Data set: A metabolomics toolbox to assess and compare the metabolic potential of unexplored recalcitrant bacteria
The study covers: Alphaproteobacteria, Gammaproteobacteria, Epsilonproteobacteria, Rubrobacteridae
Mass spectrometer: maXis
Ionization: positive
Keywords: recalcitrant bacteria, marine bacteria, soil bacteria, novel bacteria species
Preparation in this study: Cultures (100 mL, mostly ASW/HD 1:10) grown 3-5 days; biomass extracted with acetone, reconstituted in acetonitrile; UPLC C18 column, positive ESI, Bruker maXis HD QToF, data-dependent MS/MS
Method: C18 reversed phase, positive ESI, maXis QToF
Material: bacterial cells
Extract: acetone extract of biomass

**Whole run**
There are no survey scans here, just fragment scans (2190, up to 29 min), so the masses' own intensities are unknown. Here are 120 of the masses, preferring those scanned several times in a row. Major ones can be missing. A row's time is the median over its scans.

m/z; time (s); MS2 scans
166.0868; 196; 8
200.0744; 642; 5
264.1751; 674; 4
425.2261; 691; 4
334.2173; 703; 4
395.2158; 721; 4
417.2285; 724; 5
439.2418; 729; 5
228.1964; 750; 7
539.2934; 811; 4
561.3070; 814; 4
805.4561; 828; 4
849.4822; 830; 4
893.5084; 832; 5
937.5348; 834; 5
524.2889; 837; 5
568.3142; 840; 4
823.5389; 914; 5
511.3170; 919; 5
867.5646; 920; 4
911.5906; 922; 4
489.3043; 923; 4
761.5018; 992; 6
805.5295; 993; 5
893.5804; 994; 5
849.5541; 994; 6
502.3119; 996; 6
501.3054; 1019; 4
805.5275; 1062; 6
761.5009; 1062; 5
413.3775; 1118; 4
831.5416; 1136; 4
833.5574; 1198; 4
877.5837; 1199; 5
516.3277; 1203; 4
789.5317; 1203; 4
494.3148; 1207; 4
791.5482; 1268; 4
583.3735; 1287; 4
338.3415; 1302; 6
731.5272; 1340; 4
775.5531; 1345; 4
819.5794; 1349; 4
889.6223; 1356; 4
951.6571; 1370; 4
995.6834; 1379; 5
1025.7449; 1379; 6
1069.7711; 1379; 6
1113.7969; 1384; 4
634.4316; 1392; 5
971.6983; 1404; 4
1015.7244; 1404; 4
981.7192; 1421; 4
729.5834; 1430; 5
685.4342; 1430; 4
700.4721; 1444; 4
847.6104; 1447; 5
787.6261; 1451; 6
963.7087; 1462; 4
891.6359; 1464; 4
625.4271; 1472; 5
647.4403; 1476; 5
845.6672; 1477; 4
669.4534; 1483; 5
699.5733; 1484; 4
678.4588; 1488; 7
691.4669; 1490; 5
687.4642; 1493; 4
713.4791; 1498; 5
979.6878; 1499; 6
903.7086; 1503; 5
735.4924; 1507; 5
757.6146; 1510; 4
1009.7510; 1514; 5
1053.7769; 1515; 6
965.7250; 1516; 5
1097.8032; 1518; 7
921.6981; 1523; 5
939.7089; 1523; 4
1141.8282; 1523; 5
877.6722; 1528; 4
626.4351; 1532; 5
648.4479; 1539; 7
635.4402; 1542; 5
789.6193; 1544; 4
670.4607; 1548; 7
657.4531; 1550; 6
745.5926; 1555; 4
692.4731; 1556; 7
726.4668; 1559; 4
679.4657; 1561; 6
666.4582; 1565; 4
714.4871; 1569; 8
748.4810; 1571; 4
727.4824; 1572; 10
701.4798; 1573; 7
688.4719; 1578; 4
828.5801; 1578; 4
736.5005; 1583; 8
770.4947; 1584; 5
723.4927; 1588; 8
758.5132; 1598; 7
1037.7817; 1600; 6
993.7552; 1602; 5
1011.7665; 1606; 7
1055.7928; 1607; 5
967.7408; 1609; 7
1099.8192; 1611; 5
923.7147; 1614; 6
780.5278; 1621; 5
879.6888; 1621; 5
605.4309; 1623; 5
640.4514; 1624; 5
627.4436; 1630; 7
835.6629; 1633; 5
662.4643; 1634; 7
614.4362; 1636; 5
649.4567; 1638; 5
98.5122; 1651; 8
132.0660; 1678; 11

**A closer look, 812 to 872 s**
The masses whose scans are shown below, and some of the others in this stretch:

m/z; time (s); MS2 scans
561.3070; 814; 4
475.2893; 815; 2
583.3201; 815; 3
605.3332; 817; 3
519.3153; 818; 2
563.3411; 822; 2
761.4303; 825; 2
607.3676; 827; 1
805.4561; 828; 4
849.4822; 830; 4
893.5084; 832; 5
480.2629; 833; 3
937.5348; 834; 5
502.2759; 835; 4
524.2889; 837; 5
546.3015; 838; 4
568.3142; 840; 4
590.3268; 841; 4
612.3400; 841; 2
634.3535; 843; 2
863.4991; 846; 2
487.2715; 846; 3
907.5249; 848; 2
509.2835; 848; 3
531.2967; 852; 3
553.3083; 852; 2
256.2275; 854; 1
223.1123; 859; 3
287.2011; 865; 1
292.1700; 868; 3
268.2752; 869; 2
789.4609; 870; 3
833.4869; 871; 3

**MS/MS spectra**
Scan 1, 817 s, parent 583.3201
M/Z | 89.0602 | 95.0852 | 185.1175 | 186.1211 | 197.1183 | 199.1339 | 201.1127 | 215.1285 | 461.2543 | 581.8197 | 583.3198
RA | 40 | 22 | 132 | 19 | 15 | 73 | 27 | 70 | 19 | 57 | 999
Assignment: Fragments with one fitting formula: 95.0852 C7H11+, 89.0602 C4H9O2+. Commonly read as 89.0602 (polyethylene glycol unit), though other structures fit. Formula: undetermined. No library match.

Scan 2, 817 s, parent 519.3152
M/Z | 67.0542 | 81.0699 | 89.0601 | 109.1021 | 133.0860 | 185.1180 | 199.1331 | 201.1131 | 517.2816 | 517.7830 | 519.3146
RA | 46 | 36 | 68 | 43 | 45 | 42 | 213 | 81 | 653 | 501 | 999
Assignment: Fragments with one fitting formula: 109.1021 C8H13+, 89.0601 C4H9O2+, 81.0699 C6H9+, 67.0542 C5H7+. Formula: undetermined. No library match.

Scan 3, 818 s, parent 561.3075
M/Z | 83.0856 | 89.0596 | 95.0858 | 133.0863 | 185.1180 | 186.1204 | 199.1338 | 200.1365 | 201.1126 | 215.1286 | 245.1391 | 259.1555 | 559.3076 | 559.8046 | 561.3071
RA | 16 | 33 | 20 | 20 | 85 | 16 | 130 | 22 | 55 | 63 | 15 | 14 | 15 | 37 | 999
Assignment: Fragments with one fitting formula: 133.0863 C6H13O3+, 95.0858 C7H11+, 89.0596 C4H9O2+, 83.0856 C6H11+. Commonly read as 89.0596 (polyethylene glycol unit), though other structures fit. Formula candidates: C31H45O9+, score 0.49. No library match.

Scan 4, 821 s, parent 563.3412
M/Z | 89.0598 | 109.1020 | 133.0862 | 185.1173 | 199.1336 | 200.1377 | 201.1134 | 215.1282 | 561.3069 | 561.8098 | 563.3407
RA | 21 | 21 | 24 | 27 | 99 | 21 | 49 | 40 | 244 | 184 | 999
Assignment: Fragments with one fitting formula: 133.0862 C6H13O3+, 109.1020 C8H13+, 89.0598 C4H9O2+. Formula: undetermined. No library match.

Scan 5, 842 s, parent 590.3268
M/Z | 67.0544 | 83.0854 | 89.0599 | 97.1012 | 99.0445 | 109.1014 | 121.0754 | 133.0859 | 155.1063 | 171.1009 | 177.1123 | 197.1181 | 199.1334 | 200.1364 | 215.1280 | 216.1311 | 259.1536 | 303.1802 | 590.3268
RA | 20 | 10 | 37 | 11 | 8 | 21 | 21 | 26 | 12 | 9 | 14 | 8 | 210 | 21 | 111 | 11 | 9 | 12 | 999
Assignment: Fragments with one fitting formula: 121.0754 C7H9N2+, 109.1014 C8H13+, 97.1012 C7H13+, 89.0599 C4H9O2+, 67.0544 C5H7+. Commonly read as 89.0599 (polyethylene glycol unit), though other structures fit. Formula: undetermined. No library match.

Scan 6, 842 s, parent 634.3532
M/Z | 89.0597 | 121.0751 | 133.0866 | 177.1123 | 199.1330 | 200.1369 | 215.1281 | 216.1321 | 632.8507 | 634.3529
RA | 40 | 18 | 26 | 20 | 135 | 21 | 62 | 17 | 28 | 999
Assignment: Fragments with one fitting formula: 133.0866 C6H13O3+, 89.0597 C4H9O2+. Commonly read as 133.0866 (polyethylene glycol unit), 89.0597 (polyethylene glycol unit), though other structures fit. Formula: undetermined. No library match.

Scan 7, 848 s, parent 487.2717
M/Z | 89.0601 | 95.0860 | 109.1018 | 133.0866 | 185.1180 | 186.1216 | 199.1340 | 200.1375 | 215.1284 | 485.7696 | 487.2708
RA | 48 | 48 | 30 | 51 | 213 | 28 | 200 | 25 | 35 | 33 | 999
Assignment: Fragments with one fitting formula: 133.0866 C6H13O3+, 109.1018 C8H13+, 95.0860 C7H11+, 89.0601 C4H9O2+. Commonly read as 133.0866 (polyethylene glycol unit), 89.0601 (polyethylene glycol unit), though other structures fit. Formula: undetermined. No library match.

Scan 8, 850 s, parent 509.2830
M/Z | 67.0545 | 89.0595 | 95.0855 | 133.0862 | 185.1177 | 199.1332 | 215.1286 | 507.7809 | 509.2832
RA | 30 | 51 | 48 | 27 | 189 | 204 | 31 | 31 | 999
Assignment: Fragments with one fitting formula: 133.0862 C6H13O3+, 95.0855 C7H11+, 89.0595 C4H9O2+, 67.0545 C5H7+. Commonly read as 89.0595 (polyethylene glycol unit), though other structures fit. Formula: undetermined. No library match.

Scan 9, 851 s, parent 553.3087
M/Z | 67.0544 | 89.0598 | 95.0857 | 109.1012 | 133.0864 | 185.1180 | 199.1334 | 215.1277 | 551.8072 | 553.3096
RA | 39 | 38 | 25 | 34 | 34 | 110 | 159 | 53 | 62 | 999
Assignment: Fragments with one fitting formula: 133.0864 C6H13O3+, 109.1012 C8H13+, 95.0857 C7H11+, 89.0598 C4H9O2+, 67.0544 C5H7+. Commonly read as 133.0864 (polyethylene glycol unit), 89.0598 (polyethylene glycol unit), though other structures fit. Formula: undetermined. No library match.

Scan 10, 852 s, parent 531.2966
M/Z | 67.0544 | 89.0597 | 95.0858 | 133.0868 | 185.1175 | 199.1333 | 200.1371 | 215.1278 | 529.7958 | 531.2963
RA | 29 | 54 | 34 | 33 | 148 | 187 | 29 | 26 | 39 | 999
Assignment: Formula candidates: C30H43O8+, score 0.73. The first would be C30H42O8 as [M+H]+. Under C30H43O8+: fragments: 215.1278 C11H19O4+, 199.1333 C11H19O3+, 185.1175 C10H17O3+, 95.0858 C7H11+, 67.0544 C5H7+. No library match.

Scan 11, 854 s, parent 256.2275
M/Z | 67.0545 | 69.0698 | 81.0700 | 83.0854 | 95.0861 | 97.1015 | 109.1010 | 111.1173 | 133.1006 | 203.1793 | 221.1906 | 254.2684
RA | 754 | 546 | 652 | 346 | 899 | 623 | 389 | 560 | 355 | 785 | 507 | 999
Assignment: Ion C15H30NO2+, likely [M+NH4]+ of C15H26O2; structure open.
Peak formulas, by exact mass: 67.0545 = C5H7+; 69.0698 = C5H9+; 81.0700 = C6H9+; 83.0854 = C6H11+; 95.0861 = C7H11+; 97.1015 = C7H13+; 109.1010 = C8H13+; 111.1173 = C8H15+; 133.1006 = C10H13+; 203.1793 = C15H23+ (2 H2O + NH3 lost); 221.1906 = C15H25O+ (H2O + NH3 lost)

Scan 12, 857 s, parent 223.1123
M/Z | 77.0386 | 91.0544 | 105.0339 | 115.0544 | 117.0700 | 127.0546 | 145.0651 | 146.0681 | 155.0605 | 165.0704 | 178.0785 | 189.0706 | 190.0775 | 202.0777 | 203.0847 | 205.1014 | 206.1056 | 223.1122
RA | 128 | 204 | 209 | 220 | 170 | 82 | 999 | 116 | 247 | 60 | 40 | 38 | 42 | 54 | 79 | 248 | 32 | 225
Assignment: Ion C16H15O+, likely [M+H]+ of C16H14O; structure open.
Peak formulas, by exact mass: 77.0386 = C6H5+; 91.0544 = C7H7+; 105.0339 = C7H5O+; 115.0544 = C9H7+; 117.0700 = C9H9+; 127.0546 = C10H7+ (C6H8O lost); 145.0651 = C10H9O+ (C6H6 lost); 165.0704 = C13H9+ (C3H6O lost); 205.1014 = C16H13+ (H2O lost); 223.1122 = C16H15O+ (precursor)

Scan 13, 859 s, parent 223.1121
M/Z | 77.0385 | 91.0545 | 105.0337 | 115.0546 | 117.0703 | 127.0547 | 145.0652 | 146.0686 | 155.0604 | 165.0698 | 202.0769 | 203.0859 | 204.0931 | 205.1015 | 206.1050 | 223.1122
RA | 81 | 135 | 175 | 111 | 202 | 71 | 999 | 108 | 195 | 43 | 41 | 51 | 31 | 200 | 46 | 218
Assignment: Ion C16H15O+, likely [M+H]+ of C16H14O; structure open.
Peak formulas, by exact mass: 77.0385 = C6H5+; 91.0545 = C7H7+; 105.0337 = C7H5O+; 115.0546 = C9H7+; 117.0703 = C9H9+; 127.0547 = C10H7+ (C6H8O lost); 145.0652 = C10H9O+ (C6H6 lost); 165.0698 = C13H9+ (C3H6O lost); 205.1015 = C16H13+ (H2O lost); 223.1122 = C16H15O+ (precursor)

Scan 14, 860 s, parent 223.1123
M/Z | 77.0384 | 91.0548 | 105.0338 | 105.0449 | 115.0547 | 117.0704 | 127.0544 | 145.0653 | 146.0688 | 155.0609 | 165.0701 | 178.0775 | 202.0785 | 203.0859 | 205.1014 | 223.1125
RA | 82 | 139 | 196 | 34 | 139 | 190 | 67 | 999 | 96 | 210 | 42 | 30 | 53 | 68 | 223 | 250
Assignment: Ion C16H15O+, likely [M+H]+ of C16H14O; structure open.
Peak formulas, by exact mass: 77.0384 = C6H5+; 91.0548 = C7H7+; 105.0338 = C7H5O+; 115.0547 = C9H7+; 117.0704 = C9H9+; 127.0544 = C10H7+ (C6H8O lost); 145.0653 = C10H9O+ (C6H6 lost); 165.0701 = C13H9+ (C3H6O lost); 205.1014 = C16H13+ (H2O lost); 223.1125 = C16H15O+ (precursor)

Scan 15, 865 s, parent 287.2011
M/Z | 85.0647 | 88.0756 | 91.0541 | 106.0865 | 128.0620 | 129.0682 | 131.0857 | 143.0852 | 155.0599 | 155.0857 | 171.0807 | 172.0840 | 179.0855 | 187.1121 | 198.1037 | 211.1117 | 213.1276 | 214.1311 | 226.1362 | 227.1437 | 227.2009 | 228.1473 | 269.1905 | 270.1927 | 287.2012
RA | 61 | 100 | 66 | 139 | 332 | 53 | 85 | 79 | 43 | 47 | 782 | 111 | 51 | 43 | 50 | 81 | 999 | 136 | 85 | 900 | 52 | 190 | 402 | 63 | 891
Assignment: Ion C19H27O2+, likely [M+H]+ of C19H26O2; structure open.
Peak formulas, by exact mass: 85.0647 = C5H9O+; 91.0541 = C7H7+; 128.0620 = C10H8+•; 131.0857 = C10H11+; 143.0852 = C11H11+; 155.0857 = C12H11+; 171.0807 = C12H11O+; 187.1121 = C13H15O+; 213.1276 = C15H17O+ (C4H10O lost); 227.1437 = C16H19O+ (C3H8O lost); 269.1905 = C19H25O+ (H2O lost); 287.2012 = C19H27O2+ (precursor)
Structure candidates for C19H26O2 [M+H]+, most likely first: 1,12-dihydroxy-20-norabieta-5(10),8,11,13-tetraene, CC(C)c1cc2c(cc1O)C1=C(CC2)C(C)(C)CCC1O (0.05); COc1cc2c(cc1C(C)C)C=C1C(C)(O)CCCC12C (0.05); something else (0.90)

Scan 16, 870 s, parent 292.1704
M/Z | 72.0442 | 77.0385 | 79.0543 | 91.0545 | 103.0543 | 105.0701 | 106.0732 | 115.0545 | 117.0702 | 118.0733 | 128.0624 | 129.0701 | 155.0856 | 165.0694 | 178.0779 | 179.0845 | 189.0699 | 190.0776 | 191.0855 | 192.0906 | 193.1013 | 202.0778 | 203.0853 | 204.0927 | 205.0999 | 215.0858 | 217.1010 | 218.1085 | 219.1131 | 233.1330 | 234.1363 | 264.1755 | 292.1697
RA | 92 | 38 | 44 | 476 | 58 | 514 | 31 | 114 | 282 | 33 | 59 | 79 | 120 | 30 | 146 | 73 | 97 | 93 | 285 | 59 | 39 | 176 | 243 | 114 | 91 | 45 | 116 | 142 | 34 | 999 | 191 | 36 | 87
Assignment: Ion formula C20H22NO+; adduct and structure open. Class: Dibenzocycloheptenes.
Peak formulas, by exact mass: 72.0442 = C3H6NO+; 79.0543 = C6H7+; 91.0545 = C7H7+; 103.0543 = C8H7+; 105.0701 = C8H9+; 115.0545 = C9H7+; 117.0702 = C9H9+; 129.0701 = C10H9+; 155.0856 = C12H11+; 178.0779 = C14H10+•; 189.0699 = C15H9+; 191.0855 = C15H11+; 202.0778 = C16H10+•; 203.0853 = C16H11+ (C4H11NO lost); 204.0927 = C16H12+•; 215.0858 = C17H11+; 217.1010 = C17H13+ (C3H9NO lost); 218.1085 = C17H14+•; 233.1330 = C18H17+ (C2H5NO lost); 292.1697 = C20H22NO+ (precursor)

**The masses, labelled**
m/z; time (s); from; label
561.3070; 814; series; probably a PEG-type polymer or detergent, one of a series with steps of C2H4O
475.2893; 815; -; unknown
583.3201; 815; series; probably a PEG-type polymer or detergent, one of a series with steps of C2H4O
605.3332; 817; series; probably a PEG-type polymer or detergent, one of a series with steps of C2H4O
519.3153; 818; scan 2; unknown
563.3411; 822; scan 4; unknown
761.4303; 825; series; probably a PEG-type polymer or detergent, one of a series with steps of C2H4O
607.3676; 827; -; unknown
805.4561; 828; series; probably a PEG-type polymer or detergent, one of a series with steps of C2H4O
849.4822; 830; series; probably a PEG-type polymer or detergent, one of a series with steps of C2H4O
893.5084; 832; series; probably a PEG-type polymer or detergent, one of a series with steps of C2H4O
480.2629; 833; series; probably a PEG-type polymer or detergent, one of a series with steps of C2H4O
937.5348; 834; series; probably a PEG-type polymer or detergent, one of a series with steps of C2H4O
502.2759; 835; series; probably a PEG-type polymer or detergent, one of a series with steps of C2H4O
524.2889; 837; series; probably a PEG-type polymer or detergent, one of a series with steps of C2H4O
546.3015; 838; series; probably a PEG-type polymer or detergent, one of a series with steps of C2H4O
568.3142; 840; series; probably a PEG-type polymer or detergent, one of a series with steps of C2H4O
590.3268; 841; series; probably a PEG-type polymer or detergent, one of a series with steps of C2H4O
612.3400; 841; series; probably a PEG-type polymer or detergent, one of a series with steps of C2H4O
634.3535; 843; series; probably a PEG-type polymer or detergent, one of a series with steps of C2H4O
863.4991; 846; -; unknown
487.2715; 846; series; probably a PEG-type polymer or detergent, one of a series with steps of C2H4O
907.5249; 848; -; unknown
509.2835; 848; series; probably a PEG-type polymer or detergent, one of a series with steps of C2H4O
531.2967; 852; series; probably a PEG-type polymer or detergent, one of a series with steps of C2H4O
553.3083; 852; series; probably a PEG-type polymer or detergent, one of a series with steps of C2H4O
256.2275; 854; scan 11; probably C15H26O2 [M+NH4]+
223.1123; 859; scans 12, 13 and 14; probably C16H14O [M+H]+
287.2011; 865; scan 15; probably C19H26O2 [M+H]+
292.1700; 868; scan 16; C20H22NO+
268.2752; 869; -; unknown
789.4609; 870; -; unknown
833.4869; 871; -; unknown